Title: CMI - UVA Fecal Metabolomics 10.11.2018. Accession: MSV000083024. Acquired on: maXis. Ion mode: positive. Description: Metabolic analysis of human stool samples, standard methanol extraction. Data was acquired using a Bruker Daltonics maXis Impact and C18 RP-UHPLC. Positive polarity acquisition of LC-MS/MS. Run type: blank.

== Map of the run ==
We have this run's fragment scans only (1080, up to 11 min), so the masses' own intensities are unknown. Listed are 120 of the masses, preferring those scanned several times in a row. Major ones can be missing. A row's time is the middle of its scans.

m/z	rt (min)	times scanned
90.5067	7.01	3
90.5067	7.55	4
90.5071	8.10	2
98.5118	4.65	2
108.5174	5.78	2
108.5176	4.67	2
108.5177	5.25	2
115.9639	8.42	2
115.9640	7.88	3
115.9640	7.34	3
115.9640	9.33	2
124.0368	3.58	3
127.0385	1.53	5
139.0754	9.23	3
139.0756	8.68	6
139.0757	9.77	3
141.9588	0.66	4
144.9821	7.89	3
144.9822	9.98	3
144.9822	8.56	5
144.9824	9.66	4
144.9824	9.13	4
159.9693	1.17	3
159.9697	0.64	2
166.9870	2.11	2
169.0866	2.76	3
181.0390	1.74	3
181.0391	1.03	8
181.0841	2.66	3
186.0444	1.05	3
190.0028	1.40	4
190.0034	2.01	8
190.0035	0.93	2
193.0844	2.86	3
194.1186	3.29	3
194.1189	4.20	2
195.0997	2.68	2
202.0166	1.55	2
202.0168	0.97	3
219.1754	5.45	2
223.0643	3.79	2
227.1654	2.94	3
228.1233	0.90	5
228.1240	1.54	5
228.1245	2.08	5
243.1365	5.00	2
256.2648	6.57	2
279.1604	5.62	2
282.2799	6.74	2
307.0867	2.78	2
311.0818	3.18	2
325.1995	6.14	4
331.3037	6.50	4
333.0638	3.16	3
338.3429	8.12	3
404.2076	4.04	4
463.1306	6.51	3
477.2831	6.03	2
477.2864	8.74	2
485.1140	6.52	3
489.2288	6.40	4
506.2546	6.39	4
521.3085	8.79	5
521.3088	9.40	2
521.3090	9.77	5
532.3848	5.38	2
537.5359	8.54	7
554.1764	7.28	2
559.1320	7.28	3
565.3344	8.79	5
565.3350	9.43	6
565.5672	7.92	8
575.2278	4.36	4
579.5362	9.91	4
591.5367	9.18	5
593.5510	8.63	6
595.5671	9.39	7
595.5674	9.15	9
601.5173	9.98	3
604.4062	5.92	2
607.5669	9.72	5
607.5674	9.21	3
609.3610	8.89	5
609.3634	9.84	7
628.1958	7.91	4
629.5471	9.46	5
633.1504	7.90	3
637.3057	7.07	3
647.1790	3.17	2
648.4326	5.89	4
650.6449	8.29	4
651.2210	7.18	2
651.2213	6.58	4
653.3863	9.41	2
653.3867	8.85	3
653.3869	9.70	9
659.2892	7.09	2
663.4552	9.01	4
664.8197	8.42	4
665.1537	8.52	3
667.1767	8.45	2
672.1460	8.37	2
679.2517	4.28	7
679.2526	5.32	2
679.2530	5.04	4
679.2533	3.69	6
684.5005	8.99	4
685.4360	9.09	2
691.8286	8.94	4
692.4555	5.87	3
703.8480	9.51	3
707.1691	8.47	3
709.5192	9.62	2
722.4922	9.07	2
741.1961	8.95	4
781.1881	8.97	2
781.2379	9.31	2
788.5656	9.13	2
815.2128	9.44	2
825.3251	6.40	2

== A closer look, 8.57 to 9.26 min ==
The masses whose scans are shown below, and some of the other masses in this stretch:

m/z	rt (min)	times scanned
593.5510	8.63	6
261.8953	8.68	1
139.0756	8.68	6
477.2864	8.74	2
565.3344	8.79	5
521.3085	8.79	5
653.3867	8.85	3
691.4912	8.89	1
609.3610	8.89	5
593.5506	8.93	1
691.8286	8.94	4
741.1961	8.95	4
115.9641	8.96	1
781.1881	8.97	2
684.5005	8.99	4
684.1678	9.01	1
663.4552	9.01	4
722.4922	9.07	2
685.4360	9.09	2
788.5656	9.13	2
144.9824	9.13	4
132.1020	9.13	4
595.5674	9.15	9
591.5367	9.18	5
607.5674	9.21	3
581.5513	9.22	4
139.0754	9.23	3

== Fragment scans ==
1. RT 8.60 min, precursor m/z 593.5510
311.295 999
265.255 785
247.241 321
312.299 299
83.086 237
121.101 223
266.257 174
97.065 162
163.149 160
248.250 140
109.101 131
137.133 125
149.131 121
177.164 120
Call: The ion is C38H73O4+. Likely class: Fatty Acyls.
Annotated peaks: 311.295 C20H39O2+; 247.241 C18H31+; 177.164 C13H21+; 163.149 C12H19+; 137.133 C10H17+; 121.101 C9H13+; 109.101 C8H13+; 97.065 C6H9O+; 83.086 C6H11+

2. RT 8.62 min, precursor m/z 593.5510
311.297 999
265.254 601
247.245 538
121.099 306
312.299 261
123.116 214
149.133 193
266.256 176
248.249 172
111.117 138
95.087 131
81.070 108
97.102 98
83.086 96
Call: The ion is C38H73O4+.
Annotated peaks: 311.297 C20H39O2+; 265.254 C18H33O+; 149.133 C11H17+; 123.116 C9H15+; 111.117 C8H15+; 97.102 C7H13+; 83.086 C6H11+; 81.070 C6H9+

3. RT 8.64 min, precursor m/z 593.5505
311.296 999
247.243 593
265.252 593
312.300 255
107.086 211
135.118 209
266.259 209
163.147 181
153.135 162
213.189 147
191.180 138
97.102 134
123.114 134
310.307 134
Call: The ion is C38H73O4+.
Annotated peaks: 311.296 C20H39O2+; 265.252 C18H33O+; 247.243 C18H31+; 191.180 C14H23+; 135.118 C10H15+; 107.086 C8H11+; 97.102 C7H13+

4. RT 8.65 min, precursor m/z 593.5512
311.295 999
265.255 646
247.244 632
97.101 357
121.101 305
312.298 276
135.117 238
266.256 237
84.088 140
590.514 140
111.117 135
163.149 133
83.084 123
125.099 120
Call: The ion is C38H73O4+.
Annotated peaks: 311.295 C20H39O2+; 265.255 C18H33O+; 247.244 C18H31+; 163.149 C12H19+; 135.117 C10H15+; 121.101 C9H13+; 111.117 C8H15+; 97.101 C7H13+

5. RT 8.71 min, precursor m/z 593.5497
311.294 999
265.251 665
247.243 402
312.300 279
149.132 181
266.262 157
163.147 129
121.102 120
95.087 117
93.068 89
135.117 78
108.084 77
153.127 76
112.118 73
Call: The ion is C38H73O4+.
Annotated peaks: 311.294 C20H39O2+; 247.243 C18H31+; 163.147 C12H19+; 153.127 C10H17O+; 149.132 C11H17+; 135.117 C10H15+; 121.102 C9H13+; 95.087 C7H11+

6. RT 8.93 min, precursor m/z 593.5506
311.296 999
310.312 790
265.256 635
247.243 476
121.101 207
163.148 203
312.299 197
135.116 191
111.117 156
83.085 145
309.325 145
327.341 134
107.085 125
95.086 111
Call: The ion is C38H73O4+.
Annotated peaks: 311.296 C20H39O2+; 247.243 C18H31+; 163.148 C12H19+; 135.116 C10H15+; 121.101 C9H13+; 111.117 C8H15+; 107.085 C8H11+; 95.086 C7H11+; 83.085 C6H11+

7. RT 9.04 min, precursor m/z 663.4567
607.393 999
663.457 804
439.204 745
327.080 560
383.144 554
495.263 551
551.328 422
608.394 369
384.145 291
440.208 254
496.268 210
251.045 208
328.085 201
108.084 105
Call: Formula C42H63O4P, ion [M+H]+. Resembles Tris(2,4-di-tert-butylphenyl)phosphate (CC(C)(C)c1ccc(OP(=O)(Oc2ccc(C(C)(C)C)cc2C(C)(C)C)Oc2ccc(C(C)(C)C)cc2C(C)(C)C)c(C(C)(C)C)c1) but not peak for peak; possibly an isomer.
Annotated peaks: 663.457 C42H64O4P+ precursor; 607.393 C38H56O4P+ (C4H8 lost); 551.328 C34H48O4P+ (C8H16 lost); 495.263 C30H40O4P+ (C12H24 lost); 439.204 C26H32O4P+; 383.144 C22H24O4P+

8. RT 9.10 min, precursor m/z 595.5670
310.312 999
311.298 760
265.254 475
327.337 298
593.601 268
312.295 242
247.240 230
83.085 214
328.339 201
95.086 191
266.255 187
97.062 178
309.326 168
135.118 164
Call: By mass alone: 135.118 C10H15+, 95.086 C7H11+, 83.085 C6H11+.

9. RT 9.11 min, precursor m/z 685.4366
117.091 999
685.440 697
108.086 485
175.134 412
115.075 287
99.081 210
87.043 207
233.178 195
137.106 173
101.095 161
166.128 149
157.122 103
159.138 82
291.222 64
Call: Comes out with scan 7, and the two masses fit one molecule, C42H63O4P, as [M+H]+ there and [M+Na]+ here. That would make the ion C42H63NaO4P+.

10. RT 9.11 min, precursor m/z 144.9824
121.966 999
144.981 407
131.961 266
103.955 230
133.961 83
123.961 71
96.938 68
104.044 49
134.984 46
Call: Reads as inorganic or metal-containing ion. This scan alone may not settle the call.

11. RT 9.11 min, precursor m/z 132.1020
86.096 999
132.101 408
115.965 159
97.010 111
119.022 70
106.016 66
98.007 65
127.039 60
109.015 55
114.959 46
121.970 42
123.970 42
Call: [M+H]+ of C6H13NO2; a weak lead is Leucine, CC(C)CC(N)C(=O)O or something close to it.
Annotated peaks: 132.101 C6H14NO2+ precursor; 86.096 C5H12N+ (CH2O2 lost)

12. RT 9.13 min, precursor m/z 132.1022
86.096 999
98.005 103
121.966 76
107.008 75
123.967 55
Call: Ion C6H14NO2+, likely [M+H]+ of C6H13NO2; structure open. This scan alone may not settle the call.
Possible structures for C6H13NO2 [M+H]+ (probability): Leucine, CC(C)CC(N)C(=O)O: 47%; Isoleucine, CCC(C)C(N)C(=O)O: 6%; other: 47%
Annotated peaks: 86.096 C5H12N+ (CH2O2 lost)

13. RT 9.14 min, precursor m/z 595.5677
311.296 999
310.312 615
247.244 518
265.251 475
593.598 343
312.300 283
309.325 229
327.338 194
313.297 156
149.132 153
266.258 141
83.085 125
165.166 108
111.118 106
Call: By mass alone: 83.085 C6H11+.

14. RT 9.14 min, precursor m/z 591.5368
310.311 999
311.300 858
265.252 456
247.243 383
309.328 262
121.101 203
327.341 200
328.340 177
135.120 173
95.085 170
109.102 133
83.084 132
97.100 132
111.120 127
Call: Ion formula probably C38H71O4+. Some main peaks are unassigned, so the spectrum may be mixed.

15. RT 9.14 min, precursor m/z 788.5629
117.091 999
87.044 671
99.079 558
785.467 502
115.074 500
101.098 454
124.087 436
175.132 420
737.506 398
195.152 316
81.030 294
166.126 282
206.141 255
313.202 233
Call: By mass alone: 87.044 C4H7O2+.

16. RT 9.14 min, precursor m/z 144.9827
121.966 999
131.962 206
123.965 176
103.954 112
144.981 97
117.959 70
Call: Reads as inorganic or metal-containing ion.

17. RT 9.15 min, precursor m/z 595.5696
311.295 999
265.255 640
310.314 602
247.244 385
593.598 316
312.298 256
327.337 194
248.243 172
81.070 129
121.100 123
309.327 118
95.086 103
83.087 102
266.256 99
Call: Ion formula probably C38H75O4+. Some main peaks are unassigned, so the spectrum may be mixed.

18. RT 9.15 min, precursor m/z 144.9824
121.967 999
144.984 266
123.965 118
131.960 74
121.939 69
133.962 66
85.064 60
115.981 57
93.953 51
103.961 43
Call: Reads as inorganic or metal-containing ion.

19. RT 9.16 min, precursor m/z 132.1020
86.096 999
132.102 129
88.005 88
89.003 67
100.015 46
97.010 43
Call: Ion C6H14NO2+, likely [M+H]+ of C6H13NO2; structure open.
Possible structures for C6H13NO2 [M+H]+ (probability): Leucine, CC(C)CC(N)C(=O)O: 13%; Isoleucine, CCC(C)C(N)C(=O)O: 6%; Norleucine, CCCCC(N)C(=O)O: 4%; other: 77%
Annotated peaks: 132.102 C6H14NO2+ precursor; 86.096 C5H12N+ (CH2O2 lost)

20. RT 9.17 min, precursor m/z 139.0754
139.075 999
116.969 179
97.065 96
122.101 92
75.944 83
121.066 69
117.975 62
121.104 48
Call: Ion C8H11O2+, likely [M+H]+ of C8H10O2; structure open.

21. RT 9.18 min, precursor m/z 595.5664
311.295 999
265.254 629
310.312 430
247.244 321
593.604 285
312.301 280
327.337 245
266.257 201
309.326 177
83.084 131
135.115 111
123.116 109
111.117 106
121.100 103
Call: By mass alone: 111.117 C8H15+.

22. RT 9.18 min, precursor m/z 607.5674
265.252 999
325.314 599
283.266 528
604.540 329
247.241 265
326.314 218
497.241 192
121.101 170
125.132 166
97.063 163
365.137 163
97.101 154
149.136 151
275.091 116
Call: The ion is C39H75O4+.

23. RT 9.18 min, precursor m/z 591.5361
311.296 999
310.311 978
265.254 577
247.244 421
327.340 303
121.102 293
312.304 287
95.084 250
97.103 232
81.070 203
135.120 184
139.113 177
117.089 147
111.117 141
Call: The ion is C38H71O4+.
Annotated peaks: 311.296 C20H39O2+; 265.254 C18H33O+; 247.244 C18H31+; 139.113 C9H15O+; 121.102 C9H13+; 111.117 C8H15+; 81.070 C6H9+

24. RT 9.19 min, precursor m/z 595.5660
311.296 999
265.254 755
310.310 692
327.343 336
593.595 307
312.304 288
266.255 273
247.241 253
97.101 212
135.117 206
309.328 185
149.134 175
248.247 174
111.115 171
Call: Ion formula probably C38H75O4+.
Annotated peaks: 311.296 C20H39O2+; 265.254 C18H33O+; 247.241 C18H31+; 135.117 C10H15+; 97.101 C7H13+

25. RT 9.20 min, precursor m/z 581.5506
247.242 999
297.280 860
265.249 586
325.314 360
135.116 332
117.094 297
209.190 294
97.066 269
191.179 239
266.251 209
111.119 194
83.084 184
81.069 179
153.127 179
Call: Ion formula probably C37H73O4+.
Annotated peaks: 297.280 C19H37O2+; 247.242 C18H31+; 209.190 C14H25O+; 191.179 C14H23+; 153.127 C10H17O+; 135.116 C10H15+; 97.066 C6H9O+; 83.084 C6H11+; 81.069 C6H9+

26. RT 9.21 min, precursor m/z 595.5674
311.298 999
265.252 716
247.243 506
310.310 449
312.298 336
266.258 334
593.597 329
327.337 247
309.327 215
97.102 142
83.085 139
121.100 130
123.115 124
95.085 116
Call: Ion formula probably C38H75O4+. Some main peaks are unassigned, so the spectrum may be mixed.

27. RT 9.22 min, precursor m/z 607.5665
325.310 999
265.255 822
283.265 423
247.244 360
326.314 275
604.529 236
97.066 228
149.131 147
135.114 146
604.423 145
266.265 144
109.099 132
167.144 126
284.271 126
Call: The ion is C39H75O4+.
Annotated peaks: 325.310 C21H41O2+; 283.265 C18H35O2+; 265.255 C18H33O+; 247.244 C18H31+; 167.144 C11H19O+; 97.066 C6H9O+

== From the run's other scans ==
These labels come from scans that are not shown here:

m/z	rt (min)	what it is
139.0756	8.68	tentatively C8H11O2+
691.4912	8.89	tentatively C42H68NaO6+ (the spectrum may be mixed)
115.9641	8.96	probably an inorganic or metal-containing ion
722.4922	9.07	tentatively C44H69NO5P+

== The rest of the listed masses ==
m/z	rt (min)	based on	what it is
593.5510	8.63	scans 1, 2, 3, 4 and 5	C38H73O4+
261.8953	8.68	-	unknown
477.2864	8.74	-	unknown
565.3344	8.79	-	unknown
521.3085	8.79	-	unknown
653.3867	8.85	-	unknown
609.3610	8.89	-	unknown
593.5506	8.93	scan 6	C38H73O4+
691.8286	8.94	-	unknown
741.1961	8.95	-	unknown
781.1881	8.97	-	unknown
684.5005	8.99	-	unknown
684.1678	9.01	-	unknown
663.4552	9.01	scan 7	tentatively Tris(2,4-di-tert-butylphenyl)phosphate or an isomer, C42H63O4P [M+H]+, usually a lab contaminant
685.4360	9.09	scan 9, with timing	probably [M+Na]+ of the molecule that gives 663.4552 (tentatively Tris(2,4-di-tert-butylphenyl)phosphate or an isomer), usually a lab contaminant
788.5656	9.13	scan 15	unknown
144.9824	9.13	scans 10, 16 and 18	probably an inorganic or metal-containing ion
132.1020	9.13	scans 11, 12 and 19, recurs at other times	tentatively Leucine or an isomer, C6H13NO2 [M+H]+ (perhaps background, or a peak's tail)
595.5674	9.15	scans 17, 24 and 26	tentatively C38H75O4+ (the spectrum may be mixed)
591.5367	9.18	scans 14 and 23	tentatively C38H71O4+ (the spectrum may be mixed)
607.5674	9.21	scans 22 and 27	probably C39H75O4+
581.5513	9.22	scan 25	tentatively C37H73O4+
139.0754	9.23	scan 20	probably C8H10O2 [M+H]+

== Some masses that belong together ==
- At 9.01 min, 2 masses probably come from one molecule, tentatively Tris(2,4-di-tert-butylphenyl)phosphate or an isomer (C42H63O4P), usually a lab contaminant: 663.4552 [M+H]+ and 685.4360 [M+Na]+.